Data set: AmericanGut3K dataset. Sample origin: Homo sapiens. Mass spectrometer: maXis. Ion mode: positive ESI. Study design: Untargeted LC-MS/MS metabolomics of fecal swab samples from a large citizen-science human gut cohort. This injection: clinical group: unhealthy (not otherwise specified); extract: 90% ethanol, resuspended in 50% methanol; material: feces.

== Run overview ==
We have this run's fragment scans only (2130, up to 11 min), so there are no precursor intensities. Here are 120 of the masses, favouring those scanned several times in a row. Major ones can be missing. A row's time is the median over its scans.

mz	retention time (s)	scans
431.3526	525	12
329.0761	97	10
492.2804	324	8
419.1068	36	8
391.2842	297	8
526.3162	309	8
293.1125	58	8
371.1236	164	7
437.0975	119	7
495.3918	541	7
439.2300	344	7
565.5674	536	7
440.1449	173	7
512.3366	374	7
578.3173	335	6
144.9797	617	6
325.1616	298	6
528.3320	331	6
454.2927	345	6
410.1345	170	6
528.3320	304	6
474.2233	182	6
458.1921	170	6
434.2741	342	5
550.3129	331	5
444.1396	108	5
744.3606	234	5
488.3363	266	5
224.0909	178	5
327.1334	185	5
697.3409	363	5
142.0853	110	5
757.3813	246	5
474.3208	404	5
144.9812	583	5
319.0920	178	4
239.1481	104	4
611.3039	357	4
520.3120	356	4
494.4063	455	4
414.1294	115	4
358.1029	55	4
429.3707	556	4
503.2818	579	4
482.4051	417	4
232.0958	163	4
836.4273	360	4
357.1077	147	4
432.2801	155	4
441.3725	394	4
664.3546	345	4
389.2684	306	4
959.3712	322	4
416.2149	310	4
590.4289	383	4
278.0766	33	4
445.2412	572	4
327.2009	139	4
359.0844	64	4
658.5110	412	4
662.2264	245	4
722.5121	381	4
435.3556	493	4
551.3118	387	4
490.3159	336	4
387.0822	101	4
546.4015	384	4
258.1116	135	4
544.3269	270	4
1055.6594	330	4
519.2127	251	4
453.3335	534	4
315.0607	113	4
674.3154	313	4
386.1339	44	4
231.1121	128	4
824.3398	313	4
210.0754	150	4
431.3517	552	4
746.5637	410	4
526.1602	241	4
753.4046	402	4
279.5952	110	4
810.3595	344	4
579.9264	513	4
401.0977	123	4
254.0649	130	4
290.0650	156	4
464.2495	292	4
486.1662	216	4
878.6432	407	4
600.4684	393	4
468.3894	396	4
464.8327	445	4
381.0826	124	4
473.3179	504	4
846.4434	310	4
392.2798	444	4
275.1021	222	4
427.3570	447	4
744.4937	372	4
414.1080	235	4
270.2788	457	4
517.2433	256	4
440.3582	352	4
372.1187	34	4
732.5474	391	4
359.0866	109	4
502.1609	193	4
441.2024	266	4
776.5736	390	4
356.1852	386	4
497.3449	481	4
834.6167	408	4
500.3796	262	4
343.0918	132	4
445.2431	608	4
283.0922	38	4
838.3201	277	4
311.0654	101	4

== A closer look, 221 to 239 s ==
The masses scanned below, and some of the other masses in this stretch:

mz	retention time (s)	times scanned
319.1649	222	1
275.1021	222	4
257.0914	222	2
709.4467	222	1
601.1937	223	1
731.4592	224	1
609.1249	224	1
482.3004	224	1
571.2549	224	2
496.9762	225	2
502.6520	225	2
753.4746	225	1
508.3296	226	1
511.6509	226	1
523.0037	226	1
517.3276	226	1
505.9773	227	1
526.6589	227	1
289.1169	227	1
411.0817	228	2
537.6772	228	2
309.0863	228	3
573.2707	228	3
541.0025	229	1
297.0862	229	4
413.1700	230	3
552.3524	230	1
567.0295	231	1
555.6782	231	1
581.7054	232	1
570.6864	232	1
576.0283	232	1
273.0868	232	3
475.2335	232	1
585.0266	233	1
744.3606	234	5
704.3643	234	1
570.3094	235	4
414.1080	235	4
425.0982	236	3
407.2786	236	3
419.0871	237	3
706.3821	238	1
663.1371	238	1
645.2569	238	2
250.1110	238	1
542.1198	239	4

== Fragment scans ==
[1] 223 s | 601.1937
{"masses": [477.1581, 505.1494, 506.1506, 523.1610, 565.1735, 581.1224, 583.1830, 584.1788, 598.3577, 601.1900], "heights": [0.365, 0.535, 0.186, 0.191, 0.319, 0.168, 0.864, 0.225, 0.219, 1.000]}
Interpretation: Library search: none. Formula candidates: C34H30N2NaO7+ 0.12; C31H29N4O9+ 0.09. Neutral losses: H2O to 583.1830, 2 H2O to 565.1735.

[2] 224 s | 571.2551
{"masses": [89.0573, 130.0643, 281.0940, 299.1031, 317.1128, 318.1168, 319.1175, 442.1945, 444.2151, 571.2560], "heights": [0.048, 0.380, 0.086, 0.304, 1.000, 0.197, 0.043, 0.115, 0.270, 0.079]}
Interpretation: Likely formula C32H34N4O6 ([M+H]+, ion C32H35N4O6+).
Fragment ions:
m/z 571.2560 precursor
m/z 444.2151 C28H30NO4+
m/z 442.1945 C23H28N3O6+
m/z 317.1128 C16H17N2O5+
m/z 299.1031 C16H15N2O4+
m/z 130.0643 C9H8N+

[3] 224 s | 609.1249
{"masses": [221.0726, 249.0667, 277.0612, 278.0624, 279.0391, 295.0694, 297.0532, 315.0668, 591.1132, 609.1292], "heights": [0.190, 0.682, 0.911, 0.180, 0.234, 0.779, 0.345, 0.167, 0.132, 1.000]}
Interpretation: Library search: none. No formula scored well. Neutral losses: H2O to 591.1132.

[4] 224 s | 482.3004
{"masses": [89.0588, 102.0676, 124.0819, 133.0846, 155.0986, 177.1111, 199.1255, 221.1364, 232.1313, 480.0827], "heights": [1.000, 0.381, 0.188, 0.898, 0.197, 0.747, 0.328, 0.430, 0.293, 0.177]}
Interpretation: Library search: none. No formula scored well. Small ions: 89.0588 C4H9O2+.

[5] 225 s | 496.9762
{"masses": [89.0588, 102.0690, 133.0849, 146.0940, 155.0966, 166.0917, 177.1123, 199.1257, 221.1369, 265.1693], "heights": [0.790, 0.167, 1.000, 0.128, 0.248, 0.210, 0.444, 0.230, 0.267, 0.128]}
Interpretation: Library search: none. No formula scored well. Small ions: 89.0588 C4H9O2+.

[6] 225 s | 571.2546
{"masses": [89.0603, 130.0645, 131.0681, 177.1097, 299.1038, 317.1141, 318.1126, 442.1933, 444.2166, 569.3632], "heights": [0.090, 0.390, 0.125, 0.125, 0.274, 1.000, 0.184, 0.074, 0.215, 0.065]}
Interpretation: Likely formula C32H34N4O6 ([M+H]+, ion C32H35N4O6+). A better scan would help confirm this.
Fragment ions:
m/z 444.2166 C28H30NO4+
m/z 442.1933 C30H24N3O+
m/z 318.1126 C20H16NO3+
m/z 317.1141 C16H17N2O5+
m/z 299.1038 C16H15N2O4+
m/z 130.0645 C9H8N+

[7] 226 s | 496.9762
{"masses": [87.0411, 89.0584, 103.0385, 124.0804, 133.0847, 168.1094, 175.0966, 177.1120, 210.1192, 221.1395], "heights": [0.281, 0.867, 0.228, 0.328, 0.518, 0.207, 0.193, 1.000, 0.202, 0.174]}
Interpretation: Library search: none. No formula scored well. Small ions: 103.0385 C4H7O3+.

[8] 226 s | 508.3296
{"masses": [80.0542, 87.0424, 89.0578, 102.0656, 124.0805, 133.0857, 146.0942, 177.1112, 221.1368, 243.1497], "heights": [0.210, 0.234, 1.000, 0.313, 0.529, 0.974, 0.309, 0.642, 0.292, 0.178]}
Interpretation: Tentative composition C28H46NO7+. A better scan would help confirm this. Much of the strong signal is not assigned to this ion.

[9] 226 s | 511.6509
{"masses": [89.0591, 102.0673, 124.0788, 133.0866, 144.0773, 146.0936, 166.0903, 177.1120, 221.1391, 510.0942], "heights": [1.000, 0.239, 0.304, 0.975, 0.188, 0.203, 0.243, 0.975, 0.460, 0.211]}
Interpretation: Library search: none. No formula scored well. Small ions: 133.0866 C6H13O3+, 89.0591 C4H9O2+.

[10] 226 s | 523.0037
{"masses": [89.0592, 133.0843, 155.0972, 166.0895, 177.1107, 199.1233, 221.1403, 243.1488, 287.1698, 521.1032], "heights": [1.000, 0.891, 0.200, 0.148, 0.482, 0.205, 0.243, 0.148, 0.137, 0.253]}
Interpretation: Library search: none. No formula scored well. Small ions: 89.0592 C4H9O2+.

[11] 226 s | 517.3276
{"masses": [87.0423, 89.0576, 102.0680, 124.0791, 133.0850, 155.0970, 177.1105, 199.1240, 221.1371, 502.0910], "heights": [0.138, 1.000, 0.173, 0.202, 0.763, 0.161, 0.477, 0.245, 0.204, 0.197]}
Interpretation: Tentative composition C27H50O7P+. A better scan would help confirm this.

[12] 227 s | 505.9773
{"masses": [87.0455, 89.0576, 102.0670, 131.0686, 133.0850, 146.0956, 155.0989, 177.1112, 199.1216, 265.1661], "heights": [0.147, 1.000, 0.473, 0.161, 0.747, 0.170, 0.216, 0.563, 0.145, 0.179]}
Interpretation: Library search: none. No formula scored well. Small ions: 146.0956 C10H12N+.

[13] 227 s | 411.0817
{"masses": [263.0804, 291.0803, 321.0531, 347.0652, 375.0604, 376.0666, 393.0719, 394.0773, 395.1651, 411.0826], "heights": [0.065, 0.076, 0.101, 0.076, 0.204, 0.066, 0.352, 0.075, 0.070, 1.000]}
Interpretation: Tentative composition C20H15N2O8+.
Candidates for C20H14N2O8 [M+H]+, with the chance of each:
O=C1C=C(Nc2ccc(O)c(C(=O)O)c2)C(=O)C=C1Nc1ccc(O)c(C(=O)O)c1 (0.13)
O=C(O)c1cc(C(=O)O)cc(C2=CNN(c3cc(C(=O)O)cc(C(=O)O)c3)C=C2)c1 (0.05)
CC(C(=O)O)N1C(=O)c2ccc3c4c(ccc(c24)C1=O)C(=O)N(C(C)C(=O)O)C3=O (0.04)
something else (0.78)
Fragment ions:
m/z 411.0826 precursor
m/z 393.0719 C20H13N2O7+ loss of H2O
m/z 375.0604 C20H11N2O6+ loss of 2 H2O
m/z 347.0652 C19H11N2O5+ loss of CH2O2 + H2O
m/z 263.0804 C16H11N2O2+

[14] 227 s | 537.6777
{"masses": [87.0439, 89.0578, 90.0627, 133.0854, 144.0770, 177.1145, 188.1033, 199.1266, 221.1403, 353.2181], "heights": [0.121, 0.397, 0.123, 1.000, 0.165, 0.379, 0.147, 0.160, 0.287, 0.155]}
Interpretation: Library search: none. No formula scored well. Small ions: 87.0439 C4H7O2+.

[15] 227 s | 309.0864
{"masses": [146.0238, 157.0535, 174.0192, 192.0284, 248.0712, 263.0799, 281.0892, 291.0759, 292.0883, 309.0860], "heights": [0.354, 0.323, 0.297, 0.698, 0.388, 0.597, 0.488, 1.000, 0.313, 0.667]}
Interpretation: Likely formula C17H12N2O4 ([M+H]+, ion C17H13N2O4+).
Fragment ions:
m/z 309.0860 precursor
m/z 291.0759 C17H11N2O3+ loss of H2O
m/z 263.0799 C16H11N2O2+ loss of CH2O2
m/z 248.0712 C16H10NO2+ loss of CH3NO2
m/z 192.0284 C9H6NO4+

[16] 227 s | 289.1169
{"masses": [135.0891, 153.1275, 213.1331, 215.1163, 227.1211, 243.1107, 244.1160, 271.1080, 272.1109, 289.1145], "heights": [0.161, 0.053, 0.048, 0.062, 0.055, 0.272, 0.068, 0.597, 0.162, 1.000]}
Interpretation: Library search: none. Formula candidates: C15H17N2O4+ 0.68. If right, neutral C15H16N2O4, [M+H]+. If C15H17N2O4+: fragment formulas: 271.1080 C15H15N2O3+, 243.1107 C14H15N2O2+, 215.1163 C13H15N2O+. Neutral losses: CH2O2 to 243.1107, C2H2O3 to 215.1163.

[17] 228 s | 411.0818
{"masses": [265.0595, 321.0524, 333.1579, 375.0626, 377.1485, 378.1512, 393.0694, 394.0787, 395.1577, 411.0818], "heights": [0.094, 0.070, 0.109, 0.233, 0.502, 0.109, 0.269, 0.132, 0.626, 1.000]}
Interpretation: Tentative composition C20H15N2O8+. A better scan would help confirm this.

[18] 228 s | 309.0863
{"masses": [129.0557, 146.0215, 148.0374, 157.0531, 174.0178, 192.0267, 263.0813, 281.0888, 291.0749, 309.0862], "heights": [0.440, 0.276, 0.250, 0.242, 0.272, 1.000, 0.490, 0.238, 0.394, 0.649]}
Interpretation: Tentative composition C17H13N2O4+. A better scan would help confirm this.

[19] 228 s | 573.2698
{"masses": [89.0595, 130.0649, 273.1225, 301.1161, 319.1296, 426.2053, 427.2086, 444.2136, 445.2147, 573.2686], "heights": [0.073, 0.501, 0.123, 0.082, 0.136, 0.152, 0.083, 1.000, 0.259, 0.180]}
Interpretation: Tentative composition C32H37N4O6+.
Fragment ions:
m/z 573.2686 precursor
m/z 427.2086 C25H31O6+
m/z 426.2053 C28H28NO3+
m/z 319.1296 C16H19N2O5+
m/z 301.1161 C16H17N2O4+
m/z 273.1225 C15H17N2O3+
m/z 130.0649 C9H8N+

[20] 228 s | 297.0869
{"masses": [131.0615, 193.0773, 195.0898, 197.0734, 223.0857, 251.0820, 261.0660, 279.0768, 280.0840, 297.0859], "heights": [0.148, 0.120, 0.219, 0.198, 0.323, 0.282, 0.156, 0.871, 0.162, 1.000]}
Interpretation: Likely formula C16H12N2O4 ([M+H]+, ion C16H13N2O4+).
Candidates for C16H12N2O4 [M+H]+, with the chance of each:
O=C(O)C=Cc1ccnc(-c2cc(C=CC(=O)O)ccn2)c1 (0.15)
O=C(O)C=Cc1c[nH]c(C=C2Oc3ccccc3NC2=O)c1 (0.04)
something else (0.81)
Fragment ions:
m/z 297.0859 precursor
m/z 280.0840 C16H12N2O3+•
m/z 279.0768 C16H11N2O3+ loss of H2O
m/z 261.0660 C16H9N2O2+ loss of 2 H2O
m/z 251.0820 C15H11N2O2+ loss of CH2O2
m/z 223.0857 C14H11N2O+ loss of C2H2O3

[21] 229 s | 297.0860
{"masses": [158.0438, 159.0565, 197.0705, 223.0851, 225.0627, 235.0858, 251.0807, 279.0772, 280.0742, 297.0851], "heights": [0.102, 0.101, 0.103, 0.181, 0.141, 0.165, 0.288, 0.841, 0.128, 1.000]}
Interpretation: Likely formula C16H12N2O4 ([M+H]+, ion C16H13N2O4+).
Fragment ions:
m/z 297.0851 precursor
m/z 279.0772 C16H11N2O3+ loss of H2O
m/z 251.0807 C15H11N2O2+ loss of CH2O2
m/z 235.0858 C15H11N2O+ loss of CH2O3
m/z 223.0851 C14H11N2O+ loss of C2H2O3
m/z 197.0705 C12H9N2O+
m/z 158.0438 C6H8NO4+

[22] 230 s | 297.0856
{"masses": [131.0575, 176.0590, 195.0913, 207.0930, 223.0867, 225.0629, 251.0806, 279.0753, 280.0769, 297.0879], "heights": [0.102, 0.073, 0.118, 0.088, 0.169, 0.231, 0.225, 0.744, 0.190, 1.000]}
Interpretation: Likely formula C16H12N2O4 ([M+H]+, ion C16H13N2O4+).
Fragment ions:
m/z 297.0879 precursor
m/z 279.0753 C16H11N2O3+ loss of H2O
m/z 251.0806 C15H11N2O2+ loss of CH2O2
m/z 223.0867 C14H11N2O+ loss of C2H2O3
m/z 195.0913 C13H11N2+

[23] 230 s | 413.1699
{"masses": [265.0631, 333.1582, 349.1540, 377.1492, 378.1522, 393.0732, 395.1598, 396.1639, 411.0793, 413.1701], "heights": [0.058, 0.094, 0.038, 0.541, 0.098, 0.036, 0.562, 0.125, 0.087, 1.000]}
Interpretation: Likely formula C22H24N2O6 ([M+H]+, ion C22H25N2O6+).
Fragment ions:
m/z 413.1701 precursor
m/z 395.1598 C22H23N2O5+ loss of H2O
m/z 377.1492 C22H21N2O4+ loss of 2 H2O
m/z 349.1540 C21H21N2O3+ loss of CH2O2 + H2O
m/z 333.1582 C21H21N2O2+ loss of CH4O4

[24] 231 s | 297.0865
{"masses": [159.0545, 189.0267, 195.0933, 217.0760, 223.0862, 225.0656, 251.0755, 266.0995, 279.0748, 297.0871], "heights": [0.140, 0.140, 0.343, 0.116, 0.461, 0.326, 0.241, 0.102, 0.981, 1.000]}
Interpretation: Likely formula C16H12N2O4 ([M+H]+, ion C16H13N2O4+).
Fragment ions:
m/z 297.0871 precursor
m/z 279.0748 C16H11N2O3+ loss of H2O
m/z 225.0656 C13H9N2O2+ loss of C3H4O2
m/z 223.0862 C14H11N2O+ loss of C2H2O3
m/z 217.0760 C15H9N2+ loss of CH4O4
m/z 159.0545 C9H7N2O+

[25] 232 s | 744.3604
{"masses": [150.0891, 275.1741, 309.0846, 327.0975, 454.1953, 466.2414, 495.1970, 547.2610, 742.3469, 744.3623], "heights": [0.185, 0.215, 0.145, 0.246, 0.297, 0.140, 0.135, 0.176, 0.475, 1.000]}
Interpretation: Tentative composition C40H50N5O9+.
Fragment ions:
m/z 744.3623 precursor
m/z 454.1953 C24H28N3O6+
m/z 327.0975 C17H15N2O5+
m/z 275.1741 C16H23N2O2+

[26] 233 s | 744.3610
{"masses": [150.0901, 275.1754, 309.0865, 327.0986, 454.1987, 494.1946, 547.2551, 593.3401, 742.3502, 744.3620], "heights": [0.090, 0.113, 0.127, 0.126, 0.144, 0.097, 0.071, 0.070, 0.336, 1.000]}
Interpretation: Tentative composition C40H50N5O9+.
Fragment ions:
m/z 744.3620 precursor
m/z 494.1946 C31H28NO5+
m/z 327.0986 C17H15N2O5+
m/z 309.0865 C17H13N2O4+
m/z 275.1754 C16H23N2O2+
m/z 150.0901 C9H12NO+

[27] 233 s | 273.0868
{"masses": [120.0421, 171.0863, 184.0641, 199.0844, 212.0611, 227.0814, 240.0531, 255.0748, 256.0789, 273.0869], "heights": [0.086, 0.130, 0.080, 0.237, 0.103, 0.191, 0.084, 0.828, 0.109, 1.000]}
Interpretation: Likely formula C14H12N2O4 ([M+H]+, ion C14H13N2O4+).
Fragment ions:
m/z 273.0869 precursor
m/z 255.0748 C14H11N2O3+ loss of H2O
m/z 240.0531 C13H8N2O3+•
m/z 227.0814 C13H11N2O2+ loss of CH2O2

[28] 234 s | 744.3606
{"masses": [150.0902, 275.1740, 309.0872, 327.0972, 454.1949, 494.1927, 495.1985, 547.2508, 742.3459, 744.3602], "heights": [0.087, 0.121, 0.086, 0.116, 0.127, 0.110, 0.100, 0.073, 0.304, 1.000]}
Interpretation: Tentative composition C40H50N5O9+.
Fragment ions:
m/z 744.3602 precursor
m/z 327.0972 C17H15N2O5+
m/z 309.0872 C17H13N2O4+
m/z 275.1740 C16H23N2O2+
m/z 150.0902 C9H12NO+

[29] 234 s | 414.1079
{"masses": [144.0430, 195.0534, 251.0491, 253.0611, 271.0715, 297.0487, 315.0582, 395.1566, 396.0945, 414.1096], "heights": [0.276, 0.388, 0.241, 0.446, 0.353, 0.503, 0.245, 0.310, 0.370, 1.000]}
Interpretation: Likely formula C23H15N3O5 ([M+H]+, ion C23H16N3O5+). A better scan would help confirm this.
Candidates for C23H15N3O5 [M+H]+, with the chance of each:
O=C(Nc1c(O)cccc1-c1nc2c(C(=O)O)cccc2o1)c1cc2ccccc2[nH]1 (0.15)
something else (0.85)
Fragment ions:
m/z 414.1096 precursor
m/z 396.0945 C23H14N3O4+ loss of H2O
m/z 297.0487 C15H9N2O5+
m/z 271.0715 C14H11N2O4+
m/z 253.0611 C14H9N2O3+
m/z 195.0534 C9H9NO4+•
m/z 144.0430 C9H6NO+

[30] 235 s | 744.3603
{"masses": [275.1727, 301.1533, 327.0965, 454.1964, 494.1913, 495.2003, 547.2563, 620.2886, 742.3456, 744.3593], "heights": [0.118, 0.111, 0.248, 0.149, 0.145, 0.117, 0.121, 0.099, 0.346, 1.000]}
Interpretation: Tentative composition C40H50N5O9+.
Fragment ions:
m/z 744.3593 precursor
m/z 620.2886 C38H40N2O6+•
m/z 494.1913 C26H28N3O7+
m/z 454.1964 C24H28N3O6+
m/z 327.0965 C17H15N2O5+
m/z 301.1533 C17H21N2O3+

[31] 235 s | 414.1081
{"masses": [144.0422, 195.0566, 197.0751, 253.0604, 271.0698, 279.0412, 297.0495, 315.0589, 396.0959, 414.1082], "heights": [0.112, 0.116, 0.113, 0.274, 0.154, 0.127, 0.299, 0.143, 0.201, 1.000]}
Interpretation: Tentative composition C23H16N3O5+.
Candidates for C23H15N3O5 [M+H]+, with the chance of each:
O=C(Nc1c(O)cccc1-c1nc2c(C(=O)O)cccc2o1)c1cc2ccccc2[nH]1 (0.20)
something else (0.80)
Fragment ions:
m/z 414.1082 precursor
m/z 396.0959 C23H14N3O4+ loss of H2O
m/z 297.0495 C15H9N2O5+
m/z 271.0698 C14H11N2O4+
m/z 253.0604 C14H9N2O3+

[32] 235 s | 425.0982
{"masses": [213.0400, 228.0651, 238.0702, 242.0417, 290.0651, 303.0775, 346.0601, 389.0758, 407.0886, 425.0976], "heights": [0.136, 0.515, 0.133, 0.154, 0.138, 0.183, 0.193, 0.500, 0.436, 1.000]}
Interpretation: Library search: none. No formula scored well. Neutral losses: H2O to 407.0886, 2 H2O to 389.0758.

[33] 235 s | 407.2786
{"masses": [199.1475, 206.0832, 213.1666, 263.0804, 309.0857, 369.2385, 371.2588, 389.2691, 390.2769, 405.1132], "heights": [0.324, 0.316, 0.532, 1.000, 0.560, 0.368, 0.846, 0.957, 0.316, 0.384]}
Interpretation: The ion is C24H39O5+. Much of the strong signal is not assigned to this ion.

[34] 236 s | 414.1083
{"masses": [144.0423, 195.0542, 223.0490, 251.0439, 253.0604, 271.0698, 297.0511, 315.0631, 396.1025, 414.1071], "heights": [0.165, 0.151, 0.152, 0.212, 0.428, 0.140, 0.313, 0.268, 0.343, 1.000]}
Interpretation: Likely formula C23H15N3O5 ([M+H]+, ion C23H16N3O5+).
Candidates for C23H15N3O5 [M+H]+, with the chance of each:
O=C(Nc1c(O)cccc1-c1nc2c(C(=O)O)cccc2o1)c1cc2ccccc2[nH]1 (0.20)
something else (0.80)
Fragment ions:
m/z 414.1071 precursor
m/z 297.0511 C15H9N2O5+
m/z 271.0698 C14H11N2O4+
m/z 253.0604 C14H9N2O3+
m/z 223.0490 C13H7N2O2+
m/z 195.0542 C12H7N2O+

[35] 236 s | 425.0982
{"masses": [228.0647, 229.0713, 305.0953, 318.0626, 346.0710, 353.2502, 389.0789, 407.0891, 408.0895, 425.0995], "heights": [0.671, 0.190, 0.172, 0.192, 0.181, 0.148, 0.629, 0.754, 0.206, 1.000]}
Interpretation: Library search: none. Formula candidates: C16H22N2NaO8S+ 0.34.

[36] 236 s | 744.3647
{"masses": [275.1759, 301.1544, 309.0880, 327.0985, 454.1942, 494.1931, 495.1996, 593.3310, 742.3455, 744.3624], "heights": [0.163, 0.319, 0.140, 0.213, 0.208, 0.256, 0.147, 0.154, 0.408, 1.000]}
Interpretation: Tentative composition C40H50N5O9+.
Fragment ions:
m/z 744.3624 precursor
m/z 593.3310 C33H45N4O6+
m/z 327.0985 C17H15N2O5+
m/z 309.0880 C17H13N2O4+
m/z 301.1544 C17H21N2O3+
m/z 275.1759 C16H23N2O2+

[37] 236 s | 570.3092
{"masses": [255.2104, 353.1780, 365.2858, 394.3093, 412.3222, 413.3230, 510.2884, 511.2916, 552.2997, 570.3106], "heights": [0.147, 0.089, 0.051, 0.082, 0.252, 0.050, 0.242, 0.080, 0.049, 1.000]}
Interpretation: Likely formula C29H47NO8S ([M+H]+, ion C29H48NO8S+). Likely class: Steroids and steroid derivatives.
Fragment ions:
m/z 570.3106 precursor
m/z 552.2997 C29H46NO7S+ loss of H2O
m/z 510.2884 C27H44NO6S+ loss of C2H4O2
m/z 394.3093 C27H40NO+
m/z 365.2858 C23H41OS+
m/z 353.1780 C19H29O4S+
m/z 255.2104 C19H27+

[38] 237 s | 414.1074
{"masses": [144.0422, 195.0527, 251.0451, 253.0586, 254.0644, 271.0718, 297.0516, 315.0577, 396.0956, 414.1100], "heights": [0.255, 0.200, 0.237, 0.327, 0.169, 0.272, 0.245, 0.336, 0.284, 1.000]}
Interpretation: Tentative composition C23H16N3O5+. A better scan would help confirm this.

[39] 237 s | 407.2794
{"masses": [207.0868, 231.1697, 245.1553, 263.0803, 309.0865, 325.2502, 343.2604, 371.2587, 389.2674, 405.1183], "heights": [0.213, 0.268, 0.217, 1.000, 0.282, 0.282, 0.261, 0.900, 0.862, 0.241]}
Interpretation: The ion is C24H39O5+.

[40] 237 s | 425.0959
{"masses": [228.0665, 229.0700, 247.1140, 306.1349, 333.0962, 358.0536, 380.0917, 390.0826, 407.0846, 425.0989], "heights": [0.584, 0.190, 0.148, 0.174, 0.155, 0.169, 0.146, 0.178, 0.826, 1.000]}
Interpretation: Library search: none. Formula candidates: C19H16F3N2O6+ 0.21. Neutral losses: H2O to 407.0846.

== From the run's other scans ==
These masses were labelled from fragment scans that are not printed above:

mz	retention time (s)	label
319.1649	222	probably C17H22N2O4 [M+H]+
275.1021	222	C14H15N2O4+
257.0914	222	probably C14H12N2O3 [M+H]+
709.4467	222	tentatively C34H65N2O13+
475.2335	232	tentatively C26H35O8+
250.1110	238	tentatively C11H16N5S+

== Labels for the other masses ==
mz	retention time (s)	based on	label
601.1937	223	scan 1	not assigned
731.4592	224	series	likely a PEG-type polymer or detergent, in a series 44.026 Da apart in neutral mass
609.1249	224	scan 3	not assigned
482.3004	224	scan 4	not assigned
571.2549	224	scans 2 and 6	probably C32H34N4O6 [M+H]+
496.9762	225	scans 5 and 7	not assigned
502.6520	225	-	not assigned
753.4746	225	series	likely a PEG-type polymer or detergent, in a series 44.026 Da apart in neutral mass
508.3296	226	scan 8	tentatively C28H46NO7+ (the spectrum may be mixed), in a PEG-type series, so probably a contaminant
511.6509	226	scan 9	not assigned
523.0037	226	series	likely a PEG-type polymer or detergent, in a series 44.026 Da apart in neutral mass
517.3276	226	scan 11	tentatively C27H50O7P+
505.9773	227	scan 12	not assigned
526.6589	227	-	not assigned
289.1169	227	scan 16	not assigned
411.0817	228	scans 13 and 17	tentatively C20H15N2O8+
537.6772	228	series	likely a PEG-type polymer or detergent, in a series 44.026 Da apart in neutral mass
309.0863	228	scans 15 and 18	probably C17H12N2O4 [M+H]+
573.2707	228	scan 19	tentatively C32H37N4O6+
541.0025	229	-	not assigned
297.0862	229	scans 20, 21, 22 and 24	probably C16H12N2O4 [M+H]+
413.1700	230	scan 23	probably C22H24N2O6 [M+H]+
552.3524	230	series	likely a PEG-type polymer or detergent, in a series 44.026 Da apart in neutral mass
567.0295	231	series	likely a PEG-type polymer or detergent, in a series 44.026 Da apart in neutral mass
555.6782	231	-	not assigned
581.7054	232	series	likely a PEG-type polymer or detergent, in a series 44.026 Da apart in neutral mass
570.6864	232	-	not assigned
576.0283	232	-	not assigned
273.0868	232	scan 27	probably C14H12N2O4 [M+H]+
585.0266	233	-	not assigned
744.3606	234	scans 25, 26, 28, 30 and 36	tentatively C40H50N5O9+
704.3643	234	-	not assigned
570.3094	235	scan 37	probably C29H47NO8S [M+H]+
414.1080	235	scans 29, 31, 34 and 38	probably C23H15N3O5 [M+H]+
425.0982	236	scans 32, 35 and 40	not assigned
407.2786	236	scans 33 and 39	probably C24H39O5+ (the spectrum may be mixed)
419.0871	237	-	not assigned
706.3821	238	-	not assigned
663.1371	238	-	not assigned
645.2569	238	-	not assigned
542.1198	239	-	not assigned